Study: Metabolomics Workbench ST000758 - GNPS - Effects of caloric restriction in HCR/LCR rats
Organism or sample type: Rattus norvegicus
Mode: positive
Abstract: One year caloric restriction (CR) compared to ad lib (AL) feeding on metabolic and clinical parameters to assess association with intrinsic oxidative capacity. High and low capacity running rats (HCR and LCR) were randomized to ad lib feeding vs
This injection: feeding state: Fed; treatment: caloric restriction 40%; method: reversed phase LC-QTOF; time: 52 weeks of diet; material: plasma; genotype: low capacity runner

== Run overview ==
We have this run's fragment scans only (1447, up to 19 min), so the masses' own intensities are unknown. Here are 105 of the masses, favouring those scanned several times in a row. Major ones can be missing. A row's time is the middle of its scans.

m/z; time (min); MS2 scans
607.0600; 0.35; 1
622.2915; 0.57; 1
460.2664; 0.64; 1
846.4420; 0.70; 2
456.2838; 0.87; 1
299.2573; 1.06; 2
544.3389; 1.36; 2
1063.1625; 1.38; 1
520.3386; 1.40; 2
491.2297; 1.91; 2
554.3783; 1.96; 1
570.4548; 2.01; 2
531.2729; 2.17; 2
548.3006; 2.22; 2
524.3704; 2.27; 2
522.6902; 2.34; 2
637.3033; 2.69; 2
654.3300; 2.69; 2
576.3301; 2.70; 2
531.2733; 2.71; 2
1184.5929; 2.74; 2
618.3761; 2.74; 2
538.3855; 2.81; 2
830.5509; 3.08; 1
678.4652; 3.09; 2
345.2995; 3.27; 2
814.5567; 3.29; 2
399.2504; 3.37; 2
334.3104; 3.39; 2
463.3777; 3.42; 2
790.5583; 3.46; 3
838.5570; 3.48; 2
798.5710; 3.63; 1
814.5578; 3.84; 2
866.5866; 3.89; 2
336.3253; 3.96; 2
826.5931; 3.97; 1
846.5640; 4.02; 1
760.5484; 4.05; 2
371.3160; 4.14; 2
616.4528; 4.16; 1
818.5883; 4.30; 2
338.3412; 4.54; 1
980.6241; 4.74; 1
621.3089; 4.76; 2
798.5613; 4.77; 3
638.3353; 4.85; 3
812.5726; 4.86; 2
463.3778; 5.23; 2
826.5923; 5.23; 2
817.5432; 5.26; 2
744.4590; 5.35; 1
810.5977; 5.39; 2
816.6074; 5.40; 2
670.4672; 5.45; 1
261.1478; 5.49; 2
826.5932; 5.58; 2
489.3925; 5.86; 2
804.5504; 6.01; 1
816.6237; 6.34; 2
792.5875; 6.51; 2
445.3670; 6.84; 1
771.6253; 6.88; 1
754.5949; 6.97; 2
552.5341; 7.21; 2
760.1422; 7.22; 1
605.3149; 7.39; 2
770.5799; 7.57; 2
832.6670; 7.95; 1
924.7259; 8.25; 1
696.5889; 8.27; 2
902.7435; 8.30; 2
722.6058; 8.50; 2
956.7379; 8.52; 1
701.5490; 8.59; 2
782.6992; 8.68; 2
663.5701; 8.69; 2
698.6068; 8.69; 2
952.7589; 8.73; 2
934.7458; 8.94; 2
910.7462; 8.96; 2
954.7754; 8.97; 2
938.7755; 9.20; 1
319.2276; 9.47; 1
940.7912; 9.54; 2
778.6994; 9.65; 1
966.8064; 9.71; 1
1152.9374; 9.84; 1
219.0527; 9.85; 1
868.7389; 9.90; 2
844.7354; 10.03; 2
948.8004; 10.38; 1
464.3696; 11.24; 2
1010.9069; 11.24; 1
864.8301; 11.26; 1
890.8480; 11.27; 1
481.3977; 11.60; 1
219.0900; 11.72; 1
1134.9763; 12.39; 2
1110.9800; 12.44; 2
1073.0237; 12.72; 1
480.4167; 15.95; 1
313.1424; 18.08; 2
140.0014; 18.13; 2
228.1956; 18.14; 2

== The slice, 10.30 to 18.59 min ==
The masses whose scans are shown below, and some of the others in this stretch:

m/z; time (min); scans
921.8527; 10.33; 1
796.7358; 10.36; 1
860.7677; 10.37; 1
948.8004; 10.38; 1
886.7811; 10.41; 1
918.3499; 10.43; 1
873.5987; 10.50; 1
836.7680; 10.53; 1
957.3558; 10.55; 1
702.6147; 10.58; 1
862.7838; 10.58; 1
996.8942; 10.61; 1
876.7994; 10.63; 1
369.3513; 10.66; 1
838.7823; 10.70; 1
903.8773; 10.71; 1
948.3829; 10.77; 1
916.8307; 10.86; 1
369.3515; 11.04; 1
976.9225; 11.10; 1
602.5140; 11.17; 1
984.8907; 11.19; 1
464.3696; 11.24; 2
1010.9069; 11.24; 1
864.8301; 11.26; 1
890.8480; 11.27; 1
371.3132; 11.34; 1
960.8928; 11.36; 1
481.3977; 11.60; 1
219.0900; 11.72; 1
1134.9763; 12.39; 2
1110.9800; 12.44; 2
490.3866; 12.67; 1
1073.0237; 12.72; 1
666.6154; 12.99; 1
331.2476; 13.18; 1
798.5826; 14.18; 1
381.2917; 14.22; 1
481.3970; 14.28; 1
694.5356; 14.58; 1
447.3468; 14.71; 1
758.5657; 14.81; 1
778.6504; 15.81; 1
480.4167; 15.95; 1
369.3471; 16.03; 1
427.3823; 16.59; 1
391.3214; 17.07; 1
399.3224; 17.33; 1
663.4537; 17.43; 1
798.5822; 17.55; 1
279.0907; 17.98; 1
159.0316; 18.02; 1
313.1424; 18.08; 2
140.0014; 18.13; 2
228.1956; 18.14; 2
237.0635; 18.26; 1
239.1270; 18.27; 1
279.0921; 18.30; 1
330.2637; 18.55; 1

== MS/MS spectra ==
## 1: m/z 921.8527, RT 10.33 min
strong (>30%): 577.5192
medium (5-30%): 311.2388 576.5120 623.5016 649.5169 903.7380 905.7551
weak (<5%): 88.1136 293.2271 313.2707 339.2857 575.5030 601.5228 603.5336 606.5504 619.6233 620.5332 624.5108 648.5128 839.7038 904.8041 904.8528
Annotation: Tentative composition C57H113N2O6+. Another ion of the same compound would help confirm this. (p = 0.55).
Peak assignments:
311.2388 C22H31O+

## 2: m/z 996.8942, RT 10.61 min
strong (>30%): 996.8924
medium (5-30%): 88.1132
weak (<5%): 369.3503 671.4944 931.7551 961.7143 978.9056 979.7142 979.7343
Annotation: Tentative composition C64H118NO6+. (p = 0.72).
Peak assignments:
369.3503 C27H45+
996.8924 C64H118NO6+ precursor

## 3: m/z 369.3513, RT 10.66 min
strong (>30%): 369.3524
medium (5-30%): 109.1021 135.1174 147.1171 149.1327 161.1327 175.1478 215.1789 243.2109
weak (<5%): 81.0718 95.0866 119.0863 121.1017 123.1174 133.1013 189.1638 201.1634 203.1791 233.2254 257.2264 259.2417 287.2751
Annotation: Composition C27H45+; not identified further. (p = 1.00).
Peak assignments:
95.0866 C7H11+
109.1021 C8H13+
119.0863 C9H11+
121.1017 C9H13+
123.1174 C9H15+
133.1013 C10H13+
135.1174 C10H15+
147.1171 C11H15+
149.1327 C11H17+
161.1327 C12H17+
175.1478 C13H19+
189.1638 C14H21+
201.1634 C15H21+
203.1791 C15H23+
215.1789 C16H23+
233.2254 C17H29+
243.2109 C18H27+
257.2264 C19H29+
259.2417 C19H31+
287.2751 C21H35+
369.3524 C27H45+ precursor

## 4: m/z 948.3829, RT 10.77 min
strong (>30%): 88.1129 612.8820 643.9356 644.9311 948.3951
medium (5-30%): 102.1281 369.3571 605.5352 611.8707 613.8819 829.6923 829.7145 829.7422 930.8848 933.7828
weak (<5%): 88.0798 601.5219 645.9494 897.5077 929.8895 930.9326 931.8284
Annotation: Small ions: 102.1281 C6H16N+, 88.1129 C5H14N+. No formula scored well. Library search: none.

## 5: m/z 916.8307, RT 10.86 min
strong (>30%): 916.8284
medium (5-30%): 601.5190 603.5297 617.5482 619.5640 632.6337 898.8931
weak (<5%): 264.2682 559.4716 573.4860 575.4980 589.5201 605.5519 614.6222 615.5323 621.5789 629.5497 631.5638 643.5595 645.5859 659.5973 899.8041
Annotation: Composition C58H110NO6+; not identified further. (p = 1.00). Class: Glycerolipids.
Peak assignments:
264.2682 C18H34N+
559.4716 C36H63O4+
573.4860 C37H65O4+
589.5201 C38H69O4+
601.5190 C39H69O4+
605.5519 C39H73O4+
614.6222 C42H80NO+
615.5323 C40H71O4+
617.5482 C40H73O4+
619.5640 C40H75O4+
621.5789 C40H77O4+
629.5497 C41H73O4+
631.5638 C41H75O4+
632.6337 C42H82NO2+
645.5859 C42H77O4+
659.5973 C43H79O4+
899.8041 C58H107O6+
916.8284 C58H110NO6+ precursor

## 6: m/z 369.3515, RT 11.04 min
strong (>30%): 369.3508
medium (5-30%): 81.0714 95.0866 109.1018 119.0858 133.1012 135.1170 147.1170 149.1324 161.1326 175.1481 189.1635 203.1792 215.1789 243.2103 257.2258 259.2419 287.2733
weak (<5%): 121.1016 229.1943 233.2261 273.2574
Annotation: Composition C27H45+; not identified further. (p = 1.00).
Peak assignments:
95.0866 C7H11+
109.1018 C8H13+
119.0858 C9H11+
121.1016 C9H13+
133.1012 C10H13+
135.1170 C10H15+
147.1170 C11H15+
149.1324 C11H17+
161.1326 C12H17+
175.1481 C13H19+
189.1635 C14H21+
203.1792 C15H23+
215.1789 C16H23+
229.1943 C17H25+
233.2261 C17H29+
243.2103 C18H27+
257.2258 C19H29+
259.2419 C19H31+
273.2574 C20H33+
287.2733 C21H35+
369.3508 C27H45+ precursor

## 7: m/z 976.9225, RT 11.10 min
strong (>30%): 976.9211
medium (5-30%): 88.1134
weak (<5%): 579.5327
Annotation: Tentative composition C62H122NO6+. A better scan would help confirm this.

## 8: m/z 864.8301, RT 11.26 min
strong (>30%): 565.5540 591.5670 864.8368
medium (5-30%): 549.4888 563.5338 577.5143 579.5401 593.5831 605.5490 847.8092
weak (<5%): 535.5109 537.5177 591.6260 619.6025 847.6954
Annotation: Tentative composition C55H108NO5+. What was isolated is the M+2 isotope of that ion.

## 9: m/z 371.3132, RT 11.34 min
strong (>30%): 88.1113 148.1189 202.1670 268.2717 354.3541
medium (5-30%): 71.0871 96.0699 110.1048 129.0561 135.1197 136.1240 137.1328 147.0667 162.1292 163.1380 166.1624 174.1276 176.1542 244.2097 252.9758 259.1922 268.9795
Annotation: Small ions: 137.1328 C10H17+, 88.1113 C5H14N+. No formula scored well. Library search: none.

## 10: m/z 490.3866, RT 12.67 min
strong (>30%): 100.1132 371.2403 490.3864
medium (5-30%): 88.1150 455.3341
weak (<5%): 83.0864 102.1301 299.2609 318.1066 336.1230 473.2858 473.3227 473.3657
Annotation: Small ions: 100.1132 C6H14N+, 83.0864 C6H11+. No formula scored well. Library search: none.

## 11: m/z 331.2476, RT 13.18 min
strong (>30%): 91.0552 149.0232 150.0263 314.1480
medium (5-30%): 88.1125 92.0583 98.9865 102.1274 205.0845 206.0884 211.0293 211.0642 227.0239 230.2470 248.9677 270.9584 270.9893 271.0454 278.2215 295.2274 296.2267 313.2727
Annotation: Tentative composition C18H35O5+. The call may need more than this one scan.

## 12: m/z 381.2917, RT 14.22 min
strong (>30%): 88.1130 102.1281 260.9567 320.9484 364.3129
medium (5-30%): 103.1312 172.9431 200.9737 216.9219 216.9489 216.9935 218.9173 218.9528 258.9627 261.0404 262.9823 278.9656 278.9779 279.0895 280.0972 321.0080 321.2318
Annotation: Small ions: 102.1281 C6H16N+, 88.1130 C5H14N+. No formula scored well. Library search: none.

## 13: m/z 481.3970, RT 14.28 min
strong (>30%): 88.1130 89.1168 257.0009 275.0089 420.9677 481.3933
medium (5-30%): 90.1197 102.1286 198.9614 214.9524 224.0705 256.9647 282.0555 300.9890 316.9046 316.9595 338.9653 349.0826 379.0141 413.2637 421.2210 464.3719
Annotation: Mass differences fit NH3 to 464.3719. Small ions: 102.1286 C6H16N+, 88.1130 C5H14N+. No formula scored well. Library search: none.

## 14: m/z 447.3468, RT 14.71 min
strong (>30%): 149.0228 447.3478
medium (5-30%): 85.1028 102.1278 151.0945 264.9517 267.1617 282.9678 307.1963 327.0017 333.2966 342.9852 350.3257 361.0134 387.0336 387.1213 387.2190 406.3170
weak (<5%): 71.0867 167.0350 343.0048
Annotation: Ion C28H47O4+, likely [M+H]+ of C28H46O4; structure open.

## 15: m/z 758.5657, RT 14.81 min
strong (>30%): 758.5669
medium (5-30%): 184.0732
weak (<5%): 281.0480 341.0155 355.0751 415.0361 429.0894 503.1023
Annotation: phosphatidylcholine; PC 34:2; C42H80NO8P; [M+H]+.
Peak assignments:
184.0732 C5H15NO4P+
758.5669 C42H81NO8P+ precursor

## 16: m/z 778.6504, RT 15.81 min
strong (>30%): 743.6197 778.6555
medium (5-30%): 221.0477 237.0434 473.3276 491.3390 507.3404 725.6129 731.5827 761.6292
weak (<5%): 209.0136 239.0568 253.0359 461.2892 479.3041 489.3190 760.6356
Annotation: Mass differences fit NH3 to 761.6292, H2O + NH3 to 743.6197. No formula scored well. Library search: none.

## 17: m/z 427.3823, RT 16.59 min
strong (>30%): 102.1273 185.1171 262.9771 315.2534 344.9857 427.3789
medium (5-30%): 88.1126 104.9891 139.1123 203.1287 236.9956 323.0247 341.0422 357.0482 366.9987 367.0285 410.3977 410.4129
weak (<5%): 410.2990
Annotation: Small ions: 102.1273 C6H16N+, 88.1126 C5H14N+. No formula scored well. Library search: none.

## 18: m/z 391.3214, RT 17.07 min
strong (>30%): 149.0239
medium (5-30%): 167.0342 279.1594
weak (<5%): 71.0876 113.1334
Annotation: Ion C25H43O3+, likely [M+H]+ of C25H42O3; structure open.

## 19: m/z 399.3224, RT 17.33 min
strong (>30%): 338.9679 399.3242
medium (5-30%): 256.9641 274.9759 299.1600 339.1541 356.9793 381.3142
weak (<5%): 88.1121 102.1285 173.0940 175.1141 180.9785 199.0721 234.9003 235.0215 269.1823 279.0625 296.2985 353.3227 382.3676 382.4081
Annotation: Mass differences fit H2O to 381.3142. Small ions: 88.1121 C5H14N+. No formula scored well. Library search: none.

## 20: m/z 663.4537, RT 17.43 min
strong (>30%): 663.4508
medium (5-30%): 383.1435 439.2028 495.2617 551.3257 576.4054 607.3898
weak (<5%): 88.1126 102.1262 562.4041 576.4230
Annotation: Likely Tris(2,4-di-tert-butylphenyl)phosphate, CC(C)(C)c1ccc(OP(=O)(Oc2ccc(C(C)(C)C)cc2C(C)(C)C)Oc2ccc(C(C)(C)C)cc2C(C)(C)C)c(C(C)(C)C)c1 or a close isomer (C42H63O4P, [M+H]+). (p = 0.72). Class: Organic phosphoric acids and derivatives.
Peak assignments:
383.1435 C22H24O4P+
439.2028 C26H32O4P+
551.3257 C34H48O4P+
607.3898 C38H56O4P+
663.4508 C42H64O4P+ precursor
Chance of each structure for C42H63O4P [M+H]+:
0.19 Tris(2,4-di-tert-butylphenyl)phosphate, CC(C)(C)c1ccc(OP(=O)(Oc2ccc(C(C)(C)C)cc2C(C)(C)C)Oc2ccc(C(C)(C)C)cc2C(C)(C)C)c(C(C)(C)C)c1
0.08 tris(3,5-ditert-butylphenyl) phosphate, CC(C)(C)c1cc(OP(=O)(Oc2cc(C(C)(C)C)cc(C(C)(C)C)c2)Oc2cc(C(C)(C)C)cc(C(C)(C)C)c2)cc(C(C)(C)C)c1
0.06 tris(2,5-ditert-butylphenyl) phosphate, CC(C)(C)c1ccc(C(C)(C)C)c(OP(=O)(Oc2cc(C(C)(C)C)ccc2C(C)(C)C)Oc2cc(C(C)(C)C)ccc2C(C)(C)C)c1
0.05 tris(3,4-ditert-butylphenyl) phosphate, CC(C)(C)c1ccc(OP(=O)(Oc2ccc(C(C)(C)C)c(C(C)(C)C)c2)Oc2ccc(C(C)(C)C)c(C(C)(C)C)c2)cc1C(C)(C)C
0.04 tris(2,3-ditert-butylphenyl) phosphate, CC(C)(C)c1cccc(OP(=O)(Oc2cccc(C(C)(C)C)c2C(C)(C)C)Oc2cccc(C(C)(C)C)c2C(C)(C)C)c1C(C)(C)C
0.58 other

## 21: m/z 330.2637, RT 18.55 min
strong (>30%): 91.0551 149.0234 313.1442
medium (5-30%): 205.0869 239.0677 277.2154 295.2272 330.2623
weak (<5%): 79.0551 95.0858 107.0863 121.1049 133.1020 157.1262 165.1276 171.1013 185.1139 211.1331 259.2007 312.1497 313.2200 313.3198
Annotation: Composition C18H36NO4+; not identified further.

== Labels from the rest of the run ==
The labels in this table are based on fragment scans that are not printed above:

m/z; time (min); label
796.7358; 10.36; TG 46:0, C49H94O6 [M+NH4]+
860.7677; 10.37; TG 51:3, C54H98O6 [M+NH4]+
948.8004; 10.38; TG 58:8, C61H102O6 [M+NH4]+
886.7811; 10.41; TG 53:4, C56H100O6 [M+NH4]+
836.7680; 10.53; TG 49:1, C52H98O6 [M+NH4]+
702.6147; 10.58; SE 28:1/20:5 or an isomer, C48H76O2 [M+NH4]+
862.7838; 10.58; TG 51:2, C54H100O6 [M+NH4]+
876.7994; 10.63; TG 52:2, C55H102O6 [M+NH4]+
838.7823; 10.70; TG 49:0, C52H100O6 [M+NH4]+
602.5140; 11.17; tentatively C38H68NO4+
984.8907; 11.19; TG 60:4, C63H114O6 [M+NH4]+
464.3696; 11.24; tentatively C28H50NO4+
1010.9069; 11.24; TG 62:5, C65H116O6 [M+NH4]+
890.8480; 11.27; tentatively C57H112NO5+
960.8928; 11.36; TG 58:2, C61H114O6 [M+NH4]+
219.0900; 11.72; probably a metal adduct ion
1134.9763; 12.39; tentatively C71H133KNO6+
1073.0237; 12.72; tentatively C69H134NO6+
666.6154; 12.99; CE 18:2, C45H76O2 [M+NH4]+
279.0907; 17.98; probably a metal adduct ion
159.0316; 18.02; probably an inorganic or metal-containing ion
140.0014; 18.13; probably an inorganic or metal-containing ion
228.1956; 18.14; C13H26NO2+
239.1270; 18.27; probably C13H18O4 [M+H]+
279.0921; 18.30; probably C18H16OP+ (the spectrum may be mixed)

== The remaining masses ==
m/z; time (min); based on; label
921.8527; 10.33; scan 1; tentatively C57H113N2O6+
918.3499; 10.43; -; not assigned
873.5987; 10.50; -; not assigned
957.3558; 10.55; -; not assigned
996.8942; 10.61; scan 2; tentatively C64H118NO6+
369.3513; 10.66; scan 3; C27H45+
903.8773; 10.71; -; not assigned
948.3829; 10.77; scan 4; not assigned
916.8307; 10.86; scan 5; C58H110NO6+
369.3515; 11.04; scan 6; C27H45+
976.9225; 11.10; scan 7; tentatively C62H122NO6+
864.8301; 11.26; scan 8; perhaps an isotope peak of C55H108NO5+
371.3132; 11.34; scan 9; not assigned
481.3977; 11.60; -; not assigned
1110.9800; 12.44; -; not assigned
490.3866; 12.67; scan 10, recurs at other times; not assigned (perhaps background, or a peak's tail)
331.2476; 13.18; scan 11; tentatively C18H35O5+
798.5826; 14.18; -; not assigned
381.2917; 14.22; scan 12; not assigned
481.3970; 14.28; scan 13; not assigned
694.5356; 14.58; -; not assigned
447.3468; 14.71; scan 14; probably C28H46O4 [M+H]+
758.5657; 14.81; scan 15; PC 34:2, C42H80NO8P [M+H]+
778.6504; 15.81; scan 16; not assigned
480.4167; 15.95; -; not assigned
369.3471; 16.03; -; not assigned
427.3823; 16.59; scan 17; not assigned
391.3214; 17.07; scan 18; probably C25H42O3 [M+H]+
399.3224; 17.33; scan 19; not assigned
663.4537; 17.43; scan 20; likely Tris(2,4-di-tert-butylphenyl)phosphate or an isomer, C42H63O4P [M+H]+, usually a lab contaminant
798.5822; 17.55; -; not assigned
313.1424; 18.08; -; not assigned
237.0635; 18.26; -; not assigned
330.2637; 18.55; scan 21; probably C18H36NO4+